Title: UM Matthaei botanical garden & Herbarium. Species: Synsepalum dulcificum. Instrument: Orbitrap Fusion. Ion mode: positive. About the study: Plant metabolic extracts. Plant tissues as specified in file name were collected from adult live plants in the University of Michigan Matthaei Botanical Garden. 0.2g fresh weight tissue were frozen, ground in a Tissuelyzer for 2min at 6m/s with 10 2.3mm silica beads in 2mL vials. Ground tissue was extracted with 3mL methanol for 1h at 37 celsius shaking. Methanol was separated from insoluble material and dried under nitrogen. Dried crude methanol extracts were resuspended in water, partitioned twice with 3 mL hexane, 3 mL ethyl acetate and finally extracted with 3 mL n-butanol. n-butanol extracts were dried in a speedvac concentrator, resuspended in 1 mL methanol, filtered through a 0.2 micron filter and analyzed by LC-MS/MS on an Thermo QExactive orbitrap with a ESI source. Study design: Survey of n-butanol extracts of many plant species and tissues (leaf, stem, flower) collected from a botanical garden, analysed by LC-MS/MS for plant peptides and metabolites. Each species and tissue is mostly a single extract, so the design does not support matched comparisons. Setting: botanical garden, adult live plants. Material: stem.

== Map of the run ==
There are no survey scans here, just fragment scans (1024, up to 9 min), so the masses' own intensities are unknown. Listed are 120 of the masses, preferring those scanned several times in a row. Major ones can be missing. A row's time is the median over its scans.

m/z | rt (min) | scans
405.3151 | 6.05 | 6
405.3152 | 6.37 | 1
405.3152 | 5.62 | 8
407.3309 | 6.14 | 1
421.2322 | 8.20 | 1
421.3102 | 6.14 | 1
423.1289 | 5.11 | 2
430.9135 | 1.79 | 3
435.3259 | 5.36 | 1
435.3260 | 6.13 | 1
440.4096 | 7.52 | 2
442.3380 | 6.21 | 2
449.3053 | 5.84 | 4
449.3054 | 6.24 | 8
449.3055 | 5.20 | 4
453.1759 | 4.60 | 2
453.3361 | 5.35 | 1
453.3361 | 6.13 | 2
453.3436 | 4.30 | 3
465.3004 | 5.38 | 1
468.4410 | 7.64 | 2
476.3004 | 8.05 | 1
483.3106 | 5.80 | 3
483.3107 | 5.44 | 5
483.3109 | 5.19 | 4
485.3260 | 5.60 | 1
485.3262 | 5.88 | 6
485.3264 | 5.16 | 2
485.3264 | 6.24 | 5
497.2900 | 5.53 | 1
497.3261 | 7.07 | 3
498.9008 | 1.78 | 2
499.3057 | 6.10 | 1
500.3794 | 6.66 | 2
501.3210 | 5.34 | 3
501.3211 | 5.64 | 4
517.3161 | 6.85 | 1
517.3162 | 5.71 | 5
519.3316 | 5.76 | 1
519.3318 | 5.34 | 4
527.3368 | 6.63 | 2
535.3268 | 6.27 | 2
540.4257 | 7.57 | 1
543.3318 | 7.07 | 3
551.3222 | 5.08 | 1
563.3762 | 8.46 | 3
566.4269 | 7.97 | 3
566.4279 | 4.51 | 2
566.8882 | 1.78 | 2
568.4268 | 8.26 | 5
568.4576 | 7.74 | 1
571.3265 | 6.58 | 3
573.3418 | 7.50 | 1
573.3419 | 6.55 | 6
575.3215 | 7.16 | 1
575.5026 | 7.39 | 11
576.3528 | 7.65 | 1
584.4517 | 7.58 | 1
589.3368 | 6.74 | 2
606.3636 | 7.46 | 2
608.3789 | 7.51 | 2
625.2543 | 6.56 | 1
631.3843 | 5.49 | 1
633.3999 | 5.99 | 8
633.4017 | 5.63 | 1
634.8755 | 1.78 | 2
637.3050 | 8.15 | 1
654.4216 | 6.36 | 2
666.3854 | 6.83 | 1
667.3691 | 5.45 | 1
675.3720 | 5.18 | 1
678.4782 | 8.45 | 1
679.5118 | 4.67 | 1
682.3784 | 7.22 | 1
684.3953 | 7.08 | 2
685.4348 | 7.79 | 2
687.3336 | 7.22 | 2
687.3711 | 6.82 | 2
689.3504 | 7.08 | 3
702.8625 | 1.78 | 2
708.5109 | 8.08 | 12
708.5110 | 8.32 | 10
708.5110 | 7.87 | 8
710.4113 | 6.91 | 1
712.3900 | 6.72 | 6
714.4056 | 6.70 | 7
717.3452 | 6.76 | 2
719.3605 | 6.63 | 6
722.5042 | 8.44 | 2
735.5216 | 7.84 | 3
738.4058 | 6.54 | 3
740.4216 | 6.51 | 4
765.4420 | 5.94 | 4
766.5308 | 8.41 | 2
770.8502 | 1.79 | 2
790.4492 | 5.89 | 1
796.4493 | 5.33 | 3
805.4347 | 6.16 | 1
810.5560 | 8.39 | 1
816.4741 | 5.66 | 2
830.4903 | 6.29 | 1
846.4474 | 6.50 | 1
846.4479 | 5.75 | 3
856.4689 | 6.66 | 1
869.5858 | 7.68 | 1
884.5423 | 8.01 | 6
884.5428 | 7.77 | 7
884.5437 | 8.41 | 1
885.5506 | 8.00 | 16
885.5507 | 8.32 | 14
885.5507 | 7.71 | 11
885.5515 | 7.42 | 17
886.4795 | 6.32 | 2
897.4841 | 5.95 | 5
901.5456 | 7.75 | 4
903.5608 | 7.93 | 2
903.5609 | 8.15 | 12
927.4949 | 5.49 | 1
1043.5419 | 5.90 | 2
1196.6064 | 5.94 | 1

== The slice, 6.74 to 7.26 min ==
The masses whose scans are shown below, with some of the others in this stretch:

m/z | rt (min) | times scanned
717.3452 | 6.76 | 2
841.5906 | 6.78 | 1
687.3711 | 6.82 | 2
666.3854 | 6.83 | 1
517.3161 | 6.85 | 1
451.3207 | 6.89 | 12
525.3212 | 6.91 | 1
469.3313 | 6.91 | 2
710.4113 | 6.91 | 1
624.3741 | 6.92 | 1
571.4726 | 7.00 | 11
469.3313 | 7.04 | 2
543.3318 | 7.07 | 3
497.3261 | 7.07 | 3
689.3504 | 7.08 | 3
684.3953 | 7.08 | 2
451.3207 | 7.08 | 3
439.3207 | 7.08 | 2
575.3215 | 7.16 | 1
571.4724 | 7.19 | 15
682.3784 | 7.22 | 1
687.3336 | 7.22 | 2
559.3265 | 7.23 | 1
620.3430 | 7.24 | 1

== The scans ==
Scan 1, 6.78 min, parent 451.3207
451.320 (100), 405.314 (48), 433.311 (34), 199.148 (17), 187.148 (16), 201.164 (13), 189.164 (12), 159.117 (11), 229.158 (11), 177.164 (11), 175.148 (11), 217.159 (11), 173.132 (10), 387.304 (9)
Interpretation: Formula C30H42O3, ion [M+H]+. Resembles Dysolenticin B (CC(C)=CC1C=C(C2CCC3(C)C4=CCC5C(C)(C)C(=O)CCC5(C)C4CCC23C)C(=O)O1) but not peak for peak; possibly an isomer.
Fragment ions:
  159.117 = C12H15+
  199.148 = C15H19+
  217.159 = C15H21O+
  229.158 = C16H21O+
  387.304 = C29H39+ loss of CH2O2 + H2O
  405.314 = C29H41O+ loss of CH2O2
  433.311 = C30H41O2+ loss of H2O
  451.320 = C30H43O3+ (precursor)

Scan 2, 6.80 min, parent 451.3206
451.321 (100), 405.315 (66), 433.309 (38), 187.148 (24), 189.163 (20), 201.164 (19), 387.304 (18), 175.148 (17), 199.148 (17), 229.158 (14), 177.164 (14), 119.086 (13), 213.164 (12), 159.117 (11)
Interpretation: Level 3: C30H42O3 | [M+H]+ | Dysolenticin B or isomer | CC(C)=CC1C=C(C2CCC3(C)C4=CCC5C(C)(C)C(=O)CCC5(C)C4CCC23C)C(=O)O1.
Fragment ions:
  119.086 = C9H11+
  159.117 = C12H15+
  199.148 = C15H19+
  213.164 = C16H21+
  229.158 = C16H21O+
  387.304 = C29H39+ loss of CH2O2 + H2O
  405.315 = C29H41O+ loss of CH2O2
  433.309 = C30H41O2+ loss of H2O
  451.321 = C30H43O3+ (precursor)

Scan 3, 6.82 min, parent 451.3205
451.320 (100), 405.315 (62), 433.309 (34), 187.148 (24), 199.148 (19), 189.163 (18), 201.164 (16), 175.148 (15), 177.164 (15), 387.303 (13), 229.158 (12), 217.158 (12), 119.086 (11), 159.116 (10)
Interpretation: Tentative: Dysolenticin B (C30H42O3, [M+H]+), O1C(=O)C(C2CCC3(C)C4=CCC5C(C)(C)C(=O)CCC5(C)C4CCC23C)=CC1C=C(C)C, or a close isomer.
Fragment ions:
  119.086 = C9H11+
  159.116 = C12H15+
  199.148 = C15H19+
  217.158 = C15H21O+
  229.158 = C16H21O+
  387.303 = C29H39+ loss of CH2O2 + H2O
  405.315 = C29H41O+ loss of CH2O2
  433.309 = C30H41O2+ loss of H2O
  451.320 = C30H43O3+ (precursor)

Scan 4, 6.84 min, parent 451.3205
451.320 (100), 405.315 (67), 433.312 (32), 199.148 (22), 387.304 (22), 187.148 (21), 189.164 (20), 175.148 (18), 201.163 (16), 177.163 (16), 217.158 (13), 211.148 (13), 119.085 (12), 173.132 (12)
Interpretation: [M+H]+ of C30H42O3. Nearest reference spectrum Dysolenticin B, CC(C)=CC1C=C(C2CCC3(C)C4=CCC5C(C)(C)C(=O)CCC5(C)C4CCC23C)C(=O)O1; the fit is partial, so an isomer is as likely.
Fragment ions:
  119.085 = C9H11+
  199.148 = C15H19+
  211.148 = C16H19+
  217.158 = C15H21O+
  387.304 = C29H39+ loss of CH2O2 + H2O
  405.315 = C29H41O+ loss of CH2O2
  433.312 = C30H41O2+ loss of H2O
  451.320 = C30H43O3+ (precursor)

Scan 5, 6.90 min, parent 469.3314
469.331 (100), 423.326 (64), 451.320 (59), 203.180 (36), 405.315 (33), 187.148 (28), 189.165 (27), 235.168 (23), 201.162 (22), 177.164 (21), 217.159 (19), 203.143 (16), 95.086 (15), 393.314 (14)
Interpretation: Composition C30H45O4+; not identified further. Estimated probability 1.00. Class: Prenol lipids.
Fragment ions:
  95.086 = C7H11+
  203.143 = C14H19O+
  203.180 = C15H23+
  217.159 = C15H21O+
  393.314 = C28H41O+ loss of C2H4O3
  405.315 = C29H41O+ loss of CH2O2 + H2O
  423.326 = C29H43O2+ loss of CH2O2
  451.320 = C30H43O3+ loss of H2O
  469.331 = C30H45O4+ (precursor)

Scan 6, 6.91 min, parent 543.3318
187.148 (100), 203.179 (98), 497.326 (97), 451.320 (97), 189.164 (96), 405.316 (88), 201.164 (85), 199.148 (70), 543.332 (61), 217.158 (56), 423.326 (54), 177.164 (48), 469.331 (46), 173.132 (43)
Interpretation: Composition C32H47O7+; not identified further. Estimated probability 0.99.
Fragment ions:
  199.148 = C15H19+
  203.179 = C15H23+
  217.158 = C15H21O+
  405.316 = C29H41O+
  423.326 = C29H43O2+
  451.320 = C30H43O3+ loss of C2H4O4
  469.331 = C30H45O4+ loss of C2H2O3
  497.326 = C31H45O5+ loss of CH2O2
  543.332 = C32H47O7+ (precursor)

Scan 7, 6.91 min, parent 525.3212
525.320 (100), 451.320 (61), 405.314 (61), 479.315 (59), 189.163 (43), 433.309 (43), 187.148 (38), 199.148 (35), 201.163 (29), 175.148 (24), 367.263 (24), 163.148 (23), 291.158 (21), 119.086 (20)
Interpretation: Ion formula probably C32H45O6+. Estimated probability 0.81.
Fragment ions:
  119.086 = C9H11+
  199.148 = C15H19+
  291.158 = C17H23O4+
  367.263 = C25H35O2+
  405.314 = C29H41O+
  433.309 = C30H41O2+ loss of C2H4O4
  451.320 = C30H43O3+ loss of C2H2O3
  479.315 = C31H43O4+ loss of CH2O2
  525.320 = C32H45O6+ (precursor)

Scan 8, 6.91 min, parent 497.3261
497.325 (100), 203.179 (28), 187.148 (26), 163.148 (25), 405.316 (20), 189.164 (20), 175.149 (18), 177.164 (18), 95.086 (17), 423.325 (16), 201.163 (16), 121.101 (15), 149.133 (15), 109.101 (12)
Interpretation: Composition C31H45O5+; not identified further. Estimated probability 0.94.
Fragment ions:
  95.086 = C7H11+
  109.101 = C8H13+
  121.101 = C9H13+
  149.133 = C11H17+
  203.179 = C15H23+
  405.316 = C29H41O+ loss of C2H4O4
  423.325 = C29H43O2+ loss of C2H2O3
  497.325 = C31H45O5+ (precursor)

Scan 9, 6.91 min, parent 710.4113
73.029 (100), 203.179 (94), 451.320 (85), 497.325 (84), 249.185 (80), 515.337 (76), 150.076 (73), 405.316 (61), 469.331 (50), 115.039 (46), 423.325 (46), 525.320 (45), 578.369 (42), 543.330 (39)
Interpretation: Ion formula probably C37H60NO12+. Estimated probability 0.81.
Fragment ions:
  73.029 = C3H5O2+
  115.039 = C5H7O3+
  150.076 = C5H12NO4+
  203.179 = C15H23+
  249.185 = C16H25O2+
  405.316 = C29H41O+
  423.325 = C29H43O2+
  451.320 = C30H43O3+
  469.331 = C30H45O4+
  497.325 = C31H45O5+
  515.337 = C31H47O6+
  543.330 = C32H47O7+
  578.369 = C32H52NO8+

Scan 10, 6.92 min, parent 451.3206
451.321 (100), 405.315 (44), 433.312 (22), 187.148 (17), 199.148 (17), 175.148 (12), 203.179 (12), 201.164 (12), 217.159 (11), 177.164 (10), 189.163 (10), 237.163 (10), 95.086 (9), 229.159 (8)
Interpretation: [M+H]+ of C30H42O3. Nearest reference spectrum Dysolenticin B, CC(C)=CC1C=C(C2CCC3(C)C4=CCC5C(C)(C)C(=O)CCC5(C)C4CCC23C)C(=O)O1; the fit is partial, so an isomer is as likely.
Fragment ions:
  199.148 = C15H19+
  203.179 = C15H23+
  217.159 = C15H21O+
  229.159 = C16H21O+
  237.163 = C18H21+
  405.315 = C29H41O+ loss of CH2O2
  433.312 = C30H41O2+ loss of H2O
  451.321 = C30H43O3+ (precursor)

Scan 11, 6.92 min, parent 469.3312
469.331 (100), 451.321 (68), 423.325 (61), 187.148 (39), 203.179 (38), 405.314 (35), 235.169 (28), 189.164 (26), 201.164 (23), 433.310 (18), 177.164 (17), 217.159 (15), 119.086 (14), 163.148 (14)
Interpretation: Composition C30H45O4+; not identified further. Estimated probability 1.00.
Fragment ions:
  119.086 = C9H11+
  203.179 = C15H23+
  217.159 = C15H21O+
  235.169 = C15H23O2+
  405.314 = C29H41O+ loss of CH2O2 + H2O
  423.325 = C29H43O2+ loss of CH2O2
  433.310 = C30H41O2+ loss of 2 H2O
  451.321 = C30H43O3+ loss of H2O
  469.331 = C30H45O4+ (precursor)

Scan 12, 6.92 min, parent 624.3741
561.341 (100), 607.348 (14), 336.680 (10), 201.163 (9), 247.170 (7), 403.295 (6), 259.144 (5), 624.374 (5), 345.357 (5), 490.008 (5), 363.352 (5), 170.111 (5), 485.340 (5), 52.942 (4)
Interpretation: Precursor loses NH3 to 607.348.

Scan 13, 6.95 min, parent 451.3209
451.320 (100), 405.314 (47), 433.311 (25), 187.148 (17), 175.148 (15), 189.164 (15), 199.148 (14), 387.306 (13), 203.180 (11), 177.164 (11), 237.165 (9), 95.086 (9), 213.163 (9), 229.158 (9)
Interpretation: Composition C30H43O3+; not identified further. Estimated probability 1.00.
Fragment ions:
  95.086 = C7H11+
  199.148 = C15H19+
  203.180 = C15H23+
  213.163 = C16H21+
  229.158 = C16H21O+
  237.165 = C18H21+
  387.306 = C29H39+ loss of CH2O2 + H2O
  405.314 = C29H41O+ loss of CH2O2
  433.311 = C30H41O2+ loss of H2O
  451.320 = C30H43O3+ (precursor)

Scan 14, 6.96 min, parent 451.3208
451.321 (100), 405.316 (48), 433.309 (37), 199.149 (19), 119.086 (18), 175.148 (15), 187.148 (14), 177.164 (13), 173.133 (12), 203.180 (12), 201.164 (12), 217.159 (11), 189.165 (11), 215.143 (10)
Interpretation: Composition C30H43O3+; not identified further. Estimated probability 1.00.
Fragment ions:
  119.086 = C9H11+
  199.149 = C15H19+
  203.180 = C15H23+
  215.143 = C15H19O+
  217.159 = C15H21O+
  405.316 = C29H41O+ loss of CH2O2
  433.309 = C30H41O2+ loss of H2O
  451.321 = C30H43O3+ (precursor)

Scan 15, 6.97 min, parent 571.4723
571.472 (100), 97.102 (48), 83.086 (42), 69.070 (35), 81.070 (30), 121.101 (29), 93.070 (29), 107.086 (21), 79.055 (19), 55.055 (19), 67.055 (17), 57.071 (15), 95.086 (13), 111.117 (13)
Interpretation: Composition C37H63O4+; not identified further. Estimated probability 0.99. Class: Glycerolipids.
Fragment ions:
  55.055 = C4H7+
  57.071 = C4H9+
  67.055 = C5H7+
  69.070 = C5H9+
  79.055 = C6H7+
  81.070 = C6H9+
  83.086 = C6H11+
  93.070 = C7H9+
  95.086 = C7H11+
  97.102 = C7H13+
  107.086 = C8H11+
  111.117 = C8H15+
  121.101 = C9H13+
  571.472 = C37H63O4+ (precursor)

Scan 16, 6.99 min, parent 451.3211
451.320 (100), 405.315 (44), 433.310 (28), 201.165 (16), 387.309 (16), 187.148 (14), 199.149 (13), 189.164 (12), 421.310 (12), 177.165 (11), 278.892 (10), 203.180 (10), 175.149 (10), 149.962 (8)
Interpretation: Composition C30H43O3+; not identified further. Estimated probability 1.00.
Fragment ions:
  199.149 = C15H19+
  203.180 = C15H23+
  405.315 = C29H41O+ loss of CH2O2
  421.310 = C29H41O2+ loss of CH2O
  433.310 = C30H41O2+ loss of H2O
  451.320 = C30H43O3+ (precursor)

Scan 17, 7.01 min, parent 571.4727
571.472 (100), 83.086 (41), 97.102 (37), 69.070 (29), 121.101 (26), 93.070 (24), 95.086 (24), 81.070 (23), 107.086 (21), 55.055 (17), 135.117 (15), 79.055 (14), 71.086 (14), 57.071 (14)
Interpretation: Composition C37H63O4+; not identified further. Estimated probability 0.99.
Fragment ions:
  55.055 = C4H7+
  57.071 = C4H9+
  69.070 = C5H9+
  71.086 = C5H11+
  79.055 = C6H7+
  81.070 = C6H9+
  83.086 = C6H11+
  93.070 = C7H9+
  95.086 = C7H11+
  97.102 = C7H13+
  107.086 = C8H11+
  121.101 = C9H13+
  135.117 = C10H15+
  571.472 = C37H63O4+ (precursor)

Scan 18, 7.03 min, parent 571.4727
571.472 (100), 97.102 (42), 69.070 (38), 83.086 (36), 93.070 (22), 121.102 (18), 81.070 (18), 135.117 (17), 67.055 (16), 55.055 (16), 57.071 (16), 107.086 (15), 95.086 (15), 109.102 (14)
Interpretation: Composition C37H63O4+; not identified further. Estimated probability 0.99.
Fragment ions:
  55.055 = C4H7+
  57.071 = C4H9+
  67.055 = C5H7+
  69.070 = C5H9+
  81.070 = C6H9+
  83.086 = C6H11+
  93.070 = C7H9+
  95.086 = C7H11+
  97.102 = C7H13+
  107.086 = C8H11+
  109.102 = C8H13+
  121.102 = C9H13+
  135.117 = C10H15+
  571.472 = C37H63O4+ (precursor)

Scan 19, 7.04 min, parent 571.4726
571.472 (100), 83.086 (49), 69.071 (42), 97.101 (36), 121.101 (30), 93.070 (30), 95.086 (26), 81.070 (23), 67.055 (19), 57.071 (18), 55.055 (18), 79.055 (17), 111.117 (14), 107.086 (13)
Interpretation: Composition C37H63O4+; not identified further. Estimated probability 0.99.
Fragment ions:
  55.055 = C4H7+
  57.071 = C4H9+
  67.055 = C5H7+
  69.071 = C5H9+
  79.055 = C6H7+
  81.070 = C6H9+
  83.086 = C6H11+
  93.070 = C7H9+
  95.086 = C7H11+
  97.101 = C7H13+
  107.086 = C8H11+
  111.117 = C8H15+
  121.101 = C9H13+
  571.472 = C37H63O4+ (precursor)

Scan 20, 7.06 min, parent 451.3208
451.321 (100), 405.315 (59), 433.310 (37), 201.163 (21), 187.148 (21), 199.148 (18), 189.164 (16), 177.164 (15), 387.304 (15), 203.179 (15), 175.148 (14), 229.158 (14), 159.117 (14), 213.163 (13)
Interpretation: C30H42O3, [M+H]+: Dysolenticin B or an isomer (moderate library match). O=C1CCC2(C)C3CCC4(C)C(C5=CC(C=C(C)C)OC5=O)CCC4(C)C3=CCC2C1(C)C.
Fragment ions:
  159.117 = C12H15+
  199.148 = C15H19+
  203.179 = C15H23+
  213.163 = C16H21+
  229.158 = C16H21O+
  387.304 = C29H39+ loss of CH2O2 + H2O
  405.315 = C29H41O+ loss of CH2O2
  433.310 = C30H41O2+ loss of H2O
  451.321 = C30H43O3+ (precursor)

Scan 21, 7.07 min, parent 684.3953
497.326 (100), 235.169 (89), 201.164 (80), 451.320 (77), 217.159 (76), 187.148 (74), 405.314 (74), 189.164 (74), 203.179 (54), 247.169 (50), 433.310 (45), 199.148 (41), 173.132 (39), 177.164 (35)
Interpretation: Ion formula probably C35H58NO12+. This ion alone may not settle the call. Estimated probability 0.76.
Fragment ions:
  199.148 = C15H19+
  203.179 = C15H23+
  217.159 = C15H21O+
  235.169 = C15H23O2+
  247.169 = C16H23O2+

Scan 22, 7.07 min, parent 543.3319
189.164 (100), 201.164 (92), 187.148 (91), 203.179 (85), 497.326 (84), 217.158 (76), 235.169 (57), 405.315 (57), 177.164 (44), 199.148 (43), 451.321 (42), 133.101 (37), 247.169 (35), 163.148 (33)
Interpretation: Composition C32H47O7+; not identified further. Estimated probability 0.99.
Fragment ions:
  133.101 = C10H13+
  199.148 = C15H19+
  203.179 = C15H23+
  217.158 = C15H21O+
  235.169 = C15H23O2+
  247.169 = C16H23O2+
  405.315 = C29H41O+
  451.321 = C30H43O3+ loss of C2H4O4
  497.326 = C31H45O5+ loss of CH2O2

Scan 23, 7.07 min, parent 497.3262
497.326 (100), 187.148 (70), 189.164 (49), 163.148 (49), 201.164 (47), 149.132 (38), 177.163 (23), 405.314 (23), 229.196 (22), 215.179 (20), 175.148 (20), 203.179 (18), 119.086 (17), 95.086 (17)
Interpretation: Composition C31H45O5+; not identified further. Estimated probability 0.94.
Fragment ions:
  95.086 = C7H11+
  119.086 = C9H11+
  149.132 = C11H17+
  203.179 = C15H23+
  215.179 = C16H23+
  229.196 = C17H25+
  405.314 = C29H41O+ loss of C2H4O4
  497.326 = C31H45O5+ (precursor)

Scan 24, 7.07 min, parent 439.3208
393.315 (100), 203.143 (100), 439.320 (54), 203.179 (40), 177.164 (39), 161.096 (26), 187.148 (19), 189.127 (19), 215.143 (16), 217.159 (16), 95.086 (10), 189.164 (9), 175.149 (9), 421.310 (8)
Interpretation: Composition C29H43O3+; not identified further. Estimated probability 1.00.
Fragment ions:
  95.086 = C7H11+
  161.096 = C11H13O+
  189.127 = C13H17O+
  203.143 = C14H19O+
  203.179 = C15H23+
  215.143 = C15H19O+
  217.159 = C15H21O+
  393.315 = C28H41O+ loss of CH2O2
  421.310 = C29H41O2+ loss of H2O
  439.320 = C29H43O3+ (precursor)

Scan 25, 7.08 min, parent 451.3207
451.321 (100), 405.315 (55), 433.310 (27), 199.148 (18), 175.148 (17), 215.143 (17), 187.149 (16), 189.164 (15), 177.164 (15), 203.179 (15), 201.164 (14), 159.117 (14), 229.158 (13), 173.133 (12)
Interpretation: Level 3: C30H42O3 | [M+H]+ | Dysolenticin B or isomer | C12(C)CCC(C3=CC(C=C(C)C)OC3=O)C1(C)CCC1C2=CCC2C(C)(C)C(=O)CCC12C.
Fragment ions:
  159.117 = C12H15+
  199.148 = C15H19+
  203.179 = C15H23+
  405.315 = C29H41O+ loss of CH2O2
  433.310 = C30H41O2+ loss of H2O
  451.321 = C30H43O3+ (precursor)

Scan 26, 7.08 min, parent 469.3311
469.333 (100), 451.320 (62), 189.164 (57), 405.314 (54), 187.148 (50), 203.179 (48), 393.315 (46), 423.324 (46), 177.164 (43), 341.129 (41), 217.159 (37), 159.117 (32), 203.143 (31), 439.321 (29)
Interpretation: Composition C30H45O4+; not identified further. Estimated probability 1.00.
Fragment ions:
  159.117 = C12H15+
  203.143 = C14H19O+
  203.179 = C15H23+
  217.159 = C15H21O+
  393.315 = C28H41O+ loss of C2H4O3
  405.314 = C29H41O+ loss of CH2O2 + H2O
  423.324 = C29H43O2+ loss of CH2O2
  439.321 = C29H43O3+ loss of CH2O
  451.320 = C30H43O3+ loss of H2O
  469.333 = C30H45O4+ (precursor)

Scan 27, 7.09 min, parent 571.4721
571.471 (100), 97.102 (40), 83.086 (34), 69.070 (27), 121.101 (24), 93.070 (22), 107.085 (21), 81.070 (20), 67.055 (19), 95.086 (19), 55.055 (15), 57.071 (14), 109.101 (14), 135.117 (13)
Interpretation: Composition C37H63O4+; not identified further. Estimated probability 0.99. Class: Glycerolipids.
Fragment ions:
  55.055 = C4H7+
  57.071 = C4H9+
  67.055 = C5H7+
  69.070 = C5H9+
  81.070 = C6H9+
  83.086 = C6H11+
  93.070 = C7H9+
  95.086 = C7H11+
  97.102 = C7H13+
  107.085 = C8H11+
  109.101 = C8H13+
  121.101 = C9H13+
  135.117 = C10H15+
  571.471 = C37H63O4+ (precursor)

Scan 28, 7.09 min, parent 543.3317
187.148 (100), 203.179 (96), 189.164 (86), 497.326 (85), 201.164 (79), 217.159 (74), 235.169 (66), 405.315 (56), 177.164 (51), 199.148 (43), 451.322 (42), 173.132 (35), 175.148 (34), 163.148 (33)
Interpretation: Composition C32H47O7+; not identified further. Estimated probability 0.99. Class: Prenol lipids.
Fragment ions:
  199.148 = C15H19+
  203.179 = C15H23+
  217.159 = C15H21O+
  235.169 = C15H23O2+
  405.315 = C29H41O+
  451.322 = C30H43O3+ loss of C2H4O4
  497.326 = C31H45O5+ loss of CH2O2

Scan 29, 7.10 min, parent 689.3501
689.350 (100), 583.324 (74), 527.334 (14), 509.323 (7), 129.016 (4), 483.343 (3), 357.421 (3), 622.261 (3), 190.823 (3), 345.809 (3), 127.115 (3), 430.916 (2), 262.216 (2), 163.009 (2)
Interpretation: Likely formula C35H54O12 ([M+Na]+, ion C35H54NaO12+). Estimated probability 0.72.
Fragment ions:
  129.016 = C3H6NaO4+
  483.343 = C29H48NaO4+
  509.323 = C30H46NaO5+
  527.334 = C30H48NaO6+
  583.324 = C32H48NaO8+
  689.350 = C35H54NaO12+ (precursor)

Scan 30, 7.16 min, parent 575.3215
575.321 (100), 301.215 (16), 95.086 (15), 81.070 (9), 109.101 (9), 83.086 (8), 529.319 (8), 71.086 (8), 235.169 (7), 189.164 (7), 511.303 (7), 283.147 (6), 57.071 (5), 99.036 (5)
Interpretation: Ion formula probably C32H47O9+. Estimated probability 0.84.
Fragment ions:
  57.071 = C4H9+
  71.086 = C5H11+
  81.070 = C6H9+
  83.086 = C6H11+
  95.086 = C7H11+
  109.101 = C8H13+
  235.169 = C15H23O2+
  283.147 = C22H19+
  301.215 = C20H29O2+
  529.319 = C31H45O7+ loss of CH2O2
  575.321 = C32H47O9+ (precursor)

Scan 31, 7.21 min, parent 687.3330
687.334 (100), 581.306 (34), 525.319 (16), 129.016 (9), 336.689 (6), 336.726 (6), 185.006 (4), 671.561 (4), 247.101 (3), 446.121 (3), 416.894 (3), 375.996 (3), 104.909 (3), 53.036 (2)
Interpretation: Ion formula probably C35H52NaO12+. A better scan would help confirm this. Estimated probability 0.72.
Fragment ions:
  129.016 = C3H6NaO4+
  185.006 = C5H6NaO6+
  581.306 = C32H46NaO8+
  687.334 = C35H52NaO12+ (precursor)

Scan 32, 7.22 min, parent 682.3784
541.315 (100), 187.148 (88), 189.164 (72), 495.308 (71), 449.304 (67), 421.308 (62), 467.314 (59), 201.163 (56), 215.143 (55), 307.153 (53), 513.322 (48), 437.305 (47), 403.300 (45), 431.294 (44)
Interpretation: Ion formula probably C35H56NO12+. This ion alone may not settle the call. Estimated probability 0.72.
Fragment ions:
  215.143 = C15H19O+
  307.153 = C17H23O5+
  421.308 = C29H41O2+
  437.305 = C29H41O3+
  467.314 = C30H43O4+
  513.322 = C31H45O6+
  541.315 = C32H45O7+

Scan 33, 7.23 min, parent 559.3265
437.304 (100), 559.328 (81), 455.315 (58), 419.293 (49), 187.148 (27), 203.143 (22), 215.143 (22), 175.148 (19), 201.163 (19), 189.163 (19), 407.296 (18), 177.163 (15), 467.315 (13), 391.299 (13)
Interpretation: Composition C32H47O8+; not identified further. Estimated probability 0.98.
Fragment ions:
  203.143 = C14H19O+
  215.143 = C15H19O+
  391.299 = C28H39O+
  407.296 = C28H39O2+
  419.293 = C29H39O2+
  437.304 = C29H41O3+
  455.315 = C29H43O4+
  467.315 = C30H43O4+ loss of C2H4O4
  559.328 = C32H47O8+ (precursor)

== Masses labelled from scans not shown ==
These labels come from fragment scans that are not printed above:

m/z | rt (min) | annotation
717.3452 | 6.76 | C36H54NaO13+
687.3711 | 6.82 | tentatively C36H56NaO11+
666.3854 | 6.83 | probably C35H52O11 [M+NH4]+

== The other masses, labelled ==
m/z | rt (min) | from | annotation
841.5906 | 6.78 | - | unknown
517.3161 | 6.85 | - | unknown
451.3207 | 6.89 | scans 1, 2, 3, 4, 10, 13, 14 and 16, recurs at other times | tentatively Dysolenticin B or an isomer, C30H42O3 [M+H]+ (perhaps background, or a peak's tail)
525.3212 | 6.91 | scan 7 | tentatively C32H45O6+
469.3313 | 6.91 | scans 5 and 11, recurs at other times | C30H45O4+ (perhaps background, or a peak's tail)
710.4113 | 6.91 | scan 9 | tentatively C37H60NO12+
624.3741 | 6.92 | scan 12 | unknown
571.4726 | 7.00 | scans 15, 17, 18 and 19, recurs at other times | C37H63O4+ (perhaps background, or a peak's tail)
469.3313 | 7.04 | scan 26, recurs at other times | C30H45O4+ (perhaps background, or a peak's tail)
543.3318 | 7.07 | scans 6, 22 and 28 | C32H47O7+
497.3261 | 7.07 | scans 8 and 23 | C31H45O5+
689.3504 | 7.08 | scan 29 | probably C35H54O12 [M+Na]+
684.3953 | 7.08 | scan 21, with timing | probably [M+NH4]+ of the molecule that gives 689.3504 (C35H54O12)
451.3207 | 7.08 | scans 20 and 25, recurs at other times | tentatively Dysolenticin B or an isomer, C30H42O3 [M+H]+ (perhaps background, or a peak's tail)
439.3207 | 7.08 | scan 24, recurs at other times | C29H43O3+ (perhaps background, or a peak's tail)
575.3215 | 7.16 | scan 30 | tentatively C32H47O9+
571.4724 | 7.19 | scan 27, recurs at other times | C37H63O4+ (perhaps background, or a peak's tail)
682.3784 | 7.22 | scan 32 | tentatively C35H56NO12+
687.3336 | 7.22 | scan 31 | tentatively C35H52NaO12+
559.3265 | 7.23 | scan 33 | C32H47O8+
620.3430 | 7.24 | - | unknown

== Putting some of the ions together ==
- At 7.08 min, 2 masses probably come from one molecule, C35H54O12: 689.3504 [M+Na]+ and 684.3953 [M+NH4]+.